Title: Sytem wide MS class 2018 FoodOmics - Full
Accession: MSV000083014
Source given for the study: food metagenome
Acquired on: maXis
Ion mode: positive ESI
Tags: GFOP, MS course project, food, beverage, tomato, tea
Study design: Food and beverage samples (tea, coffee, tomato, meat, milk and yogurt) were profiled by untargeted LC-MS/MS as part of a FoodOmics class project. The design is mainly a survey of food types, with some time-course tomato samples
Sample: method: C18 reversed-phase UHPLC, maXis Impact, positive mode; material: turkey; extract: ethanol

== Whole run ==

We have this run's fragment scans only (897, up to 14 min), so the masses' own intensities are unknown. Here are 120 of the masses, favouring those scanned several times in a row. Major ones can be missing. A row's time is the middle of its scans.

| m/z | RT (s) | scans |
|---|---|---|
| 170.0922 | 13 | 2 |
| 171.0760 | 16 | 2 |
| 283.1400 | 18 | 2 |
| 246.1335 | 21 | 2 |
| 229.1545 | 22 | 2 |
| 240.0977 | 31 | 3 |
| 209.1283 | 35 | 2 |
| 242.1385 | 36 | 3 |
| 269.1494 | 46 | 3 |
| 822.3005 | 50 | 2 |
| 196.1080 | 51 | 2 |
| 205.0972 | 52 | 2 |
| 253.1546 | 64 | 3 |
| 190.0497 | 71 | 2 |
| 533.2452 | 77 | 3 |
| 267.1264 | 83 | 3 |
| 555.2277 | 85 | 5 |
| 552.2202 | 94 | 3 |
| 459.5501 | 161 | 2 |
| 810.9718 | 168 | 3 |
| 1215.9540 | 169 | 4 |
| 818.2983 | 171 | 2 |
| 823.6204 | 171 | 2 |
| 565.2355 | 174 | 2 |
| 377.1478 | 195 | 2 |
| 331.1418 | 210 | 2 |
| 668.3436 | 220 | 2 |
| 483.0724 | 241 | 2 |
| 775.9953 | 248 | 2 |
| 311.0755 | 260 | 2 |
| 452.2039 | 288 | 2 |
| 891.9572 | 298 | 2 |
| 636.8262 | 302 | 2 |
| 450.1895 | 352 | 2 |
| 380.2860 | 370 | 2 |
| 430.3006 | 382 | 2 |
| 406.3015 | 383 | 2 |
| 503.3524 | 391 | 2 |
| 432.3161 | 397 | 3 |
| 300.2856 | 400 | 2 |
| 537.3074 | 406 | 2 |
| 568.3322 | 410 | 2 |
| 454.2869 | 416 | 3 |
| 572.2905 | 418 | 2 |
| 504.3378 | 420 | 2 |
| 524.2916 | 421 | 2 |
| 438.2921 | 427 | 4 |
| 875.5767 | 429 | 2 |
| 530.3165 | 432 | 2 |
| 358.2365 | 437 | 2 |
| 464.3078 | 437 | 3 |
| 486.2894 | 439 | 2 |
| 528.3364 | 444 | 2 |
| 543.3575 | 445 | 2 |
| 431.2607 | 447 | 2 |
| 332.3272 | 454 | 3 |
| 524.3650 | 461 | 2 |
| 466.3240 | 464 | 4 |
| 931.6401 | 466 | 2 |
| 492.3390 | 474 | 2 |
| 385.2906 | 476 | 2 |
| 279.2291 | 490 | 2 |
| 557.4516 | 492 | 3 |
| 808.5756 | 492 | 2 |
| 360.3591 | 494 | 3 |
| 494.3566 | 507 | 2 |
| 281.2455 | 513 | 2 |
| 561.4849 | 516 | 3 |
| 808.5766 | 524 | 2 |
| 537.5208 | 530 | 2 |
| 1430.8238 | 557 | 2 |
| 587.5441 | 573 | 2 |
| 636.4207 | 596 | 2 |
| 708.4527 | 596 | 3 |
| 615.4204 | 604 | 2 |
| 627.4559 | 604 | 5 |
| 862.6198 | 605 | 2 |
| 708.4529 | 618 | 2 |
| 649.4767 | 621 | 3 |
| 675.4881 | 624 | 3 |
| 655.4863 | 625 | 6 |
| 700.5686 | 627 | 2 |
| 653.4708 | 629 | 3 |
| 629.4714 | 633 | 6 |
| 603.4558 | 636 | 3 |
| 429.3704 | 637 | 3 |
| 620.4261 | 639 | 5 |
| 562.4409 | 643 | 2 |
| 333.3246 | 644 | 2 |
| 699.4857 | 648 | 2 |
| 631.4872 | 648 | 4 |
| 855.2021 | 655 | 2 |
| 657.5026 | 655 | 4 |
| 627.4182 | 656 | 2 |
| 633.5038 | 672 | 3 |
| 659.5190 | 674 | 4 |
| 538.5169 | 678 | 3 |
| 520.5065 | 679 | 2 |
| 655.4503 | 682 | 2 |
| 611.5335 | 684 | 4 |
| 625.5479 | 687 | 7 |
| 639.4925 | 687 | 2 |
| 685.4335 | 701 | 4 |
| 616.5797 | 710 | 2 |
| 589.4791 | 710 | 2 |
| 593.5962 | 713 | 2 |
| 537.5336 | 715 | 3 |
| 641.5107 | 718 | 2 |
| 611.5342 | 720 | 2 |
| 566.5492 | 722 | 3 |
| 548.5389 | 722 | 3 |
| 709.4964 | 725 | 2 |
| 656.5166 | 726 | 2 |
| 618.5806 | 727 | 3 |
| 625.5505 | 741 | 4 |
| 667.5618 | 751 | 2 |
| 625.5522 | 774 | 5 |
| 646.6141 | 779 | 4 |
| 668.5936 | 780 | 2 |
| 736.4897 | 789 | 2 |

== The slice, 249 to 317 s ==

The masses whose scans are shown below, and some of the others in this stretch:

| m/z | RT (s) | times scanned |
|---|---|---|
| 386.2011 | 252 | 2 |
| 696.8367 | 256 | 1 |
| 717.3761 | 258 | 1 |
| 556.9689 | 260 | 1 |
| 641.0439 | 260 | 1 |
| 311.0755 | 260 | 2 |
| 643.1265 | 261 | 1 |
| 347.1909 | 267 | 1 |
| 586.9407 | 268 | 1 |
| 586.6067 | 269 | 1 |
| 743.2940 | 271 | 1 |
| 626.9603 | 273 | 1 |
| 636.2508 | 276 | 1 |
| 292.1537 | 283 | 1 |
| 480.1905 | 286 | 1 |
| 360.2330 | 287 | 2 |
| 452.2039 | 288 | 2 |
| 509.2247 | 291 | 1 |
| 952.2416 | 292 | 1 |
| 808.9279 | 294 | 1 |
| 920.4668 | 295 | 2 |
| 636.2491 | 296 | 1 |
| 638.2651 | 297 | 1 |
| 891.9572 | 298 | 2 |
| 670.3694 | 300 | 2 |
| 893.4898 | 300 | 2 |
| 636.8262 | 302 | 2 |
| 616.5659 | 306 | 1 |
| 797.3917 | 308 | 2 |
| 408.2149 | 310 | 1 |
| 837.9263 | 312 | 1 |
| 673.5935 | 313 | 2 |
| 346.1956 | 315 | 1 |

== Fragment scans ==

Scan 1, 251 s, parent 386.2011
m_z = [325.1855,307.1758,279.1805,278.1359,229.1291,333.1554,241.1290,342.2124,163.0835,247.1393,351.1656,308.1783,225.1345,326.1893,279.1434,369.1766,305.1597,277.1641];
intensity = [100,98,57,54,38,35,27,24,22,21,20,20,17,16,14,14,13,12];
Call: Mass differences fit NH3 to 369.1766, H2O + NH3 to 351.1656, CO2 to 342.2124.

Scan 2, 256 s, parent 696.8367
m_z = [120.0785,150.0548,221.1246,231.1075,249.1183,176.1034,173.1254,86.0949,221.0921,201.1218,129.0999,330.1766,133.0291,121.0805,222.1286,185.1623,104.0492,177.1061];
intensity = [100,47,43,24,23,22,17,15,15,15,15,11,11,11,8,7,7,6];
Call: Fragments with one fitting formula: 104.0492 C7H6N+, 86.0949 C5H12N+.

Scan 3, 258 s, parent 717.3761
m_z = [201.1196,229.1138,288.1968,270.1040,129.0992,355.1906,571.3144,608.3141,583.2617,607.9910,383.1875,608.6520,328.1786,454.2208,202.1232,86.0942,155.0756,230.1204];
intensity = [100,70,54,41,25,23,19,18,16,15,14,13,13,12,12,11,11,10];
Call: Mass differences fit C6H10O4 to 571.3144. Fragments with one fitting formula: 86.0942 C5H12N+.

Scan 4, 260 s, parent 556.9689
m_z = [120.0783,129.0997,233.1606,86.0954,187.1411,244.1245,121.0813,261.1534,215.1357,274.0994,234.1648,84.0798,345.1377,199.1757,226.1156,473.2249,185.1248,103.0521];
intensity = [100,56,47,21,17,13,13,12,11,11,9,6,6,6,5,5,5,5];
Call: Fragments with one fitting formula: 86.0954 C5H12N+, 84.0798 C5H10N+.

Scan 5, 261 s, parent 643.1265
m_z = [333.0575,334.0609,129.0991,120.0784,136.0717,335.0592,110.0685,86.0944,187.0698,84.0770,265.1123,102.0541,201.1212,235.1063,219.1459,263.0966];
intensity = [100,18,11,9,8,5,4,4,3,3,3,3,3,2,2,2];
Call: Best ion formula, uncertain: C24H28N8NaO8S2+. A better scan would help confirm this. Confidence 0.83.

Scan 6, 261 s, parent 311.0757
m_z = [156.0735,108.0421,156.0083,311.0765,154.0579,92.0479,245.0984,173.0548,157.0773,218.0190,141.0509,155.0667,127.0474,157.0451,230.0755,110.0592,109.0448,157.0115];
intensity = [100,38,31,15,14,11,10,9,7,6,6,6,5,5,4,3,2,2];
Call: Composition C12H15N4O4S+; not identified further. A better scan would help confirm this. Much of the strong signal is not assigned to this ion.

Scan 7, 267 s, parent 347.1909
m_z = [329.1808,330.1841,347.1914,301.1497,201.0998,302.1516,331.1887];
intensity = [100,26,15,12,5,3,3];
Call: Ion C19H27N2O4+, likely [M+H]+ of C19H26N2O4; structure open. Confidence 0.75.
Annotated peaks: 201.0998 C12H13N2O+ | 301.1497 C17H21N2O3+ (C2H6O lost) | 329.1808 C19H25N2O3+ (H2O lost) | 347.1914 C19H27N2O4+ precursor
Ranked candidates for C19H26N2O4 [M+H]+: CCOC(=O)C1CCN(CC(O)c2c[nH]c3ccc(OC)cc23)CC1 0.36 | OC1(c2ccc(N3CC4CCC(C3)O4)cn2)CCC2(CC1)OCCO2 0.04 | none of these 0.60

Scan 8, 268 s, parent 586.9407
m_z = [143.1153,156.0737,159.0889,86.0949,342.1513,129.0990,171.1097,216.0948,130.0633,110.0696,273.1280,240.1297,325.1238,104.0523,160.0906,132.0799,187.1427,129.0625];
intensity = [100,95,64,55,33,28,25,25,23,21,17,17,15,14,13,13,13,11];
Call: Fragments with one fitting formula: 132.0799 C9H10N+, 86.0949 C5H12N+.

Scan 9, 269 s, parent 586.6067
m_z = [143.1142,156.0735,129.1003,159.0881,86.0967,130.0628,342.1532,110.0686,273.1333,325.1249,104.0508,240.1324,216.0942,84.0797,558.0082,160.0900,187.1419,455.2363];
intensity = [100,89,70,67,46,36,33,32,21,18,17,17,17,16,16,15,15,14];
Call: Fragments with one fitting formula: 86.0967 C5H12N+, 84.0797 C5H10N+.

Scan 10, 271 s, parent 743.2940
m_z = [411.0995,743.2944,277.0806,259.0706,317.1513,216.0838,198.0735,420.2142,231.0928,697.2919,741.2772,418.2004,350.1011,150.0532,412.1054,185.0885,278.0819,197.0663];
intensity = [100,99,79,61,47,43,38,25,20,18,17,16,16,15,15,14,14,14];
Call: Mass differences fit CH2O2 to 697.2919.

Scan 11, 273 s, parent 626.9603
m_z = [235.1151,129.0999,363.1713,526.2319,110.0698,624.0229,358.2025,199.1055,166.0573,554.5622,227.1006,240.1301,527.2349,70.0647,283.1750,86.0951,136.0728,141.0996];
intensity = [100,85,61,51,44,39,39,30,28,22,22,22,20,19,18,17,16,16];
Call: Fragments with one fitting formula: 86.0951 C5H12N+, 70.0647 C4H8N+.

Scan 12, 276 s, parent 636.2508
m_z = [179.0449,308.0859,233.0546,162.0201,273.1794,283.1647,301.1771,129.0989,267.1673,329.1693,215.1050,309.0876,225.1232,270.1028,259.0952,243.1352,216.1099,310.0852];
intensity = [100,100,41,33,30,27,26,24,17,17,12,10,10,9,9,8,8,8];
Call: Best ion formula, uncertain: C30H42N3O10S+. Confidence 0.69.
Annotated peaks: 162.0201 C5H8NO3S+ | 179.0449 C8H7N2O3+ | 215.1050 C14H15O2+ | 216.1099 C12H14N3O+ | 243.1352 C16H19O2+ | 267.1673 C14H23N2O3+ | 273.1794 C13H25N2O4+ | 301.1771 C19H25O3+
Ranked candidates for C30H41N3O10S [M+H]+: CC(C)c1cc2c(c(O)c1O)C13CCCC(C)(C)C1C(OC3=O)C2SCC(NC(=O)CCC(N)C(=O)O)C(=O)NCC(=O)O (in silico) 0.07 | CC(C)c1cc2c(c(O)c1O)C13CCCC(C)(C)C1C(SCC(NC(=O)CCC(N)C(=O)O)C(=O)NCC(=O)O)C2OC3=O (in silico) 0.04 | none of these 0.89

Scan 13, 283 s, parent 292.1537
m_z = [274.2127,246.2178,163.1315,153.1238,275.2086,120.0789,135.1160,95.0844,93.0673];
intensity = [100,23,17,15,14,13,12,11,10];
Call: Fragments with one fitting formula: 163.1315 C8H19O3+, 135.1160 C10H15+.

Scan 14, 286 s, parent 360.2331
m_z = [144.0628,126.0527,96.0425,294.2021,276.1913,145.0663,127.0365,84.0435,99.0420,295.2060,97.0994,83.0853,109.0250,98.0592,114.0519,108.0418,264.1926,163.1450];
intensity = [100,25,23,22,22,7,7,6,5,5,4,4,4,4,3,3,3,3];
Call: Composition C18H34NO6+; not identified further. Confidence 1.00.
Annotated peaks: 83.0853 C6H11+ | 84.0435 C4H6NO+ | 96.0425 C5H6NO+ | 97.0994 C7H13+ | 99.0420 C5H7O2+ | 126.0527 C6H8NO2+ | 127.0365 C6H7O3+ | 144.0628 C6H10NO3+ | 294.2021 C17H28NO3+

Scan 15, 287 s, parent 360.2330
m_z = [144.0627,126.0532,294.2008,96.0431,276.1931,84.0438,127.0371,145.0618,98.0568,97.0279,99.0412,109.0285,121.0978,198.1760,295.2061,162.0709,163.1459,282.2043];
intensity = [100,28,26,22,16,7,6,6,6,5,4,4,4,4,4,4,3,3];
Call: Composition C18H34NO6+; not identified further. Confidence 1.00.
Annotated peaks: 84.0438 C4H6NO+ | 96.0431 C5H6NO+ | 97.0279 C5H5O2+ | 109.0285 C6H5O2+ | 126.0532 C6H8NO2+ | 127.0371 C6H7O3+ | 144.0627 C6H10NO3+ | 276.1931 C17H26NO2+

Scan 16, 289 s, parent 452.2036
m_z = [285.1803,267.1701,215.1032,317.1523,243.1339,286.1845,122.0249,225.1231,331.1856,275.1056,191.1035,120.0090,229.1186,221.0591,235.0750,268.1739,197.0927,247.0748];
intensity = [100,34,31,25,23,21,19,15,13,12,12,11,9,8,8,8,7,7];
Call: Ion C23H34NO6S+, likely [M+H]+ of C23H33NO6S; structure open. Confidence 0.92.
Annotated peaks: 120.0090 C3H6NO2S+ | 122.0249 C3H8NO2S+ | 191.1035 C12H15O2+ | 197.0927 C14H13O+ | 215.1032 C14H15O2+ | 225.1231 C16H17O+ | 229.1186 C15H17O2+ | 243.1339 C16H19O2+ | 267.1701 C19H23O+ | 275.1056 C16H19O2S+ | 285.1803 C19H25O2+ | 331.1856 C20H27O4+

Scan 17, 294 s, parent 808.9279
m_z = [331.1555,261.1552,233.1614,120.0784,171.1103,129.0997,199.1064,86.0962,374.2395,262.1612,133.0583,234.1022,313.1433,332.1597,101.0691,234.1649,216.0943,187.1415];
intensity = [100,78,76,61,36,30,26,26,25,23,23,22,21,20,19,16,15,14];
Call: Fragments with one fitting formula: 101.0691 C4H9N2O+, 86.0962 C5H12N+.

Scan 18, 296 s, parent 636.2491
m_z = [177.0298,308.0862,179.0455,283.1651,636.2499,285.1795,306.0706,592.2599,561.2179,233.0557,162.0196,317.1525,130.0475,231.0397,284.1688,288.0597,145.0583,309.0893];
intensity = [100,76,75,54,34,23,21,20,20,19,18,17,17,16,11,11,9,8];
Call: Best ion formula, uncertain: C30H42N3O10S+. Confidence 0.69.
Annotated peaks: 130.0475 C5H8NO3+ | 145.0583 C5H9N2O3+ | 162.0196 C5H8NO3S+ | 177.0298 C5H9N2O3S+ | 179.0455 C5H11N2O3S+ | 561.2179 C28H37N2O8S+ (C2H5NO2 lost) | 592.2599 C29H42N3O8S+ (CO2 lost) | 636.2499 C30H42N3O10S+ precursor

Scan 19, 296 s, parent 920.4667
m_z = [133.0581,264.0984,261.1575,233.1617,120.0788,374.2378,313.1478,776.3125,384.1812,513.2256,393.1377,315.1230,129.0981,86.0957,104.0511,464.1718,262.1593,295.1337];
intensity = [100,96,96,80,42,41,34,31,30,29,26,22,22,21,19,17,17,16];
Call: Fragments with one fitting formula: 86.0957 C5H12N+.

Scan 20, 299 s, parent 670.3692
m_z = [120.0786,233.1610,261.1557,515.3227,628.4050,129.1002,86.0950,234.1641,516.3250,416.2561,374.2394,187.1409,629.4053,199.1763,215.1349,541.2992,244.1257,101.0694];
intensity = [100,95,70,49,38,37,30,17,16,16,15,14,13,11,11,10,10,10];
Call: Best ion formula, uncertain: C33H53N5NaO8+. This ion alone may not settle the call. Confidence 0.62.
Annotated peaks: 86.0950 C5H12N+ | 101.0694 C4H9N2O+ | 129.1002 C6H13N2O+

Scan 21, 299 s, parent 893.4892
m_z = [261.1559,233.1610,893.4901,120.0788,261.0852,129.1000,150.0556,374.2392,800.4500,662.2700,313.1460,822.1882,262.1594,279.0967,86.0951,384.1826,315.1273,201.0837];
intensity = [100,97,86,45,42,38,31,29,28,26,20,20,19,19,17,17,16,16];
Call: Fragments with one fitting formula: 86.0951 C5H12N+.

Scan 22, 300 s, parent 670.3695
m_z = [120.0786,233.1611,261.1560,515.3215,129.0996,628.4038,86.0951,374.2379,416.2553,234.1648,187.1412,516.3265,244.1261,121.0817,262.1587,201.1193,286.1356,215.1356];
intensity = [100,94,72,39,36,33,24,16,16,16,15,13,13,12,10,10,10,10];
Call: Fragments with one fitting formula: 86.0951 C5H12N+.

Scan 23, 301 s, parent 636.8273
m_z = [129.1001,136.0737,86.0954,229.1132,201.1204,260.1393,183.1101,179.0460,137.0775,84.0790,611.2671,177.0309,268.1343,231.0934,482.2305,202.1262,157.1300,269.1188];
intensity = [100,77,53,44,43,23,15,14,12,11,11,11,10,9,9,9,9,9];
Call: Fragments with one fitting formula: 86.0954 C5H12N+, 84.0790 C5H10N+.

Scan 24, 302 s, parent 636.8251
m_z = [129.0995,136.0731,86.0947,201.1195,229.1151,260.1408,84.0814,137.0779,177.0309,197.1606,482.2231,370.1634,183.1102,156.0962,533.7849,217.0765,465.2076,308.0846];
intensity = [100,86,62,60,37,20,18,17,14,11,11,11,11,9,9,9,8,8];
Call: Fragments with one fitting formula: 86.0947 C5H12N+, 84.0814 C5H10N+.

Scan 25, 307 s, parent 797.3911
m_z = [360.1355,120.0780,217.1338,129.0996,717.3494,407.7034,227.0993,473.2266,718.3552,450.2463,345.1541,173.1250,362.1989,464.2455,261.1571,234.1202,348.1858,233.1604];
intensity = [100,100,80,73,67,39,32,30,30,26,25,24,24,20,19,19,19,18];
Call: Not annotated.

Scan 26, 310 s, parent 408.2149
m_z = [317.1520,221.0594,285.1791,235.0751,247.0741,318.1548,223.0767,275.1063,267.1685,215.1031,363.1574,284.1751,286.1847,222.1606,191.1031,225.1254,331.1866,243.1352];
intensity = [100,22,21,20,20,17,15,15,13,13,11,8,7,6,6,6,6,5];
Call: Mass differences fit C2H7N to 363.1574, C3H9NO2 to 317.1520.

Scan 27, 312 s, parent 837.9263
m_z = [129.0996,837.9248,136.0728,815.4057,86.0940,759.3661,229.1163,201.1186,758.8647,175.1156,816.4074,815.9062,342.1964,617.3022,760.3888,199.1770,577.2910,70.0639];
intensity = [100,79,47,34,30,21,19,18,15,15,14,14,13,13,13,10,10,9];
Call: Fragments with one fitting formula: 70.0639 C4H8N+.

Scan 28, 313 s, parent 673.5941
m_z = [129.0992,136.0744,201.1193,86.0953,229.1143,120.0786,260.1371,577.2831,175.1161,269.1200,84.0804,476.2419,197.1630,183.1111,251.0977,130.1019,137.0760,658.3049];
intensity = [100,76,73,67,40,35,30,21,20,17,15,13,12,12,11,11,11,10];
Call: Fragments with one fitting formula: 86.0953 C5H12N+, 84.0804 C5H10N+.

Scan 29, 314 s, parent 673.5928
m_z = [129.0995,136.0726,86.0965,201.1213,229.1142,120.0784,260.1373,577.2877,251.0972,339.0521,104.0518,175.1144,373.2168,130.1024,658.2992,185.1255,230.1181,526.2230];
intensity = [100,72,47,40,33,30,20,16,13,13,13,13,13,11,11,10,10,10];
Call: Fragments with one fitting formula: 86.0965 C5H12N+.

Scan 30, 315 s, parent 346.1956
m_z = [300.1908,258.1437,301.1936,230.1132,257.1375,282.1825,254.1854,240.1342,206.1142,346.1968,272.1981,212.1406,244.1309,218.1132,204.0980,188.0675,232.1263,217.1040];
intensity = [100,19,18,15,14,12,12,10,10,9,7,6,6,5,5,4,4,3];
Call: Mass differences fit CH2O2 to 300.1908. Tentative formulas, best first: C15H28N3O6+, score 0.40.

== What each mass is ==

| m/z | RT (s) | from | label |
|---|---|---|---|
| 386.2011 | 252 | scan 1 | unlabelled |
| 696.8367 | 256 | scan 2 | unlabelled |
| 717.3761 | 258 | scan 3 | unlabelled |
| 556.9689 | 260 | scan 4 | unlabelled |
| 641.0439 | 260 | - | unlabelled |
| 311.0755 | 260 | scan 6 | probably C12H15N4O4S+ (the spectrum may be mixed) |
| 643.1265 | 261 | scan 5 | tentatively C24H28N8NaO8S2+ |
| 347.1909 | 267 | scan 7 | probably C19H26N2O4 [M+H]+ |
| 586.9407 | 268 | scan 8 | unlabelled |
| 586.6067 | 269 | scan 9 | unlabelled |
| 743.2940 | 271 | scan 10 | unlabelled |
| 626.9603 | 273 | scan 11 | unlabelled |
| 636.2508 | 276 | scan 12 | tentatively C30H42N3O10S+ |
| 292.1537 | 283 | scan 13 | unlabelled |
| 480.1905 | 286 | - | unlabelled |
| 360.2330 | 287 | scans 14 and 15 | C18H34NO6+ |
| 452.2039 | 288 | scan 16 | probably C23H33NO6S [M+H]+ |
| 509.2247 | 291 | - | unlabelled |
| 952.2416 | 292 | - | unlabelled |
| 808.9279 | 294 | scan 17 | unlabelled |
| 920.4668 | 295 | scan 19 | unlabelled |
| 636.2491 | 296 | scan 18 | tentatively C30H42N3O10S+ |
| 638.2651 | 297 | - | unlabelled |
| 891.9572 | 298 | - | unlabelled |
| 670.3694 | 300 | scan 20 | tentatively C33H53N5NaO8+ |
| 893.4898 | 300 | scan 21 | unlabelled |
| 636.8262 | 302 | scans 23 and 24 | unlabelled |
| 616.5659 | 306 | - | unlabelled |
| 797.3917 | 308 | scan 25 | unlabelled |
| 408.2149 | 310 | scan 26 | unlabelled |
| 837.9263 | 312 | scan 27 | unlabelled |
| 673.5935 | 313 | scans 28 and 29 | unlabelled |
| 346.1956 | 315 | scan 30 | unlabelled |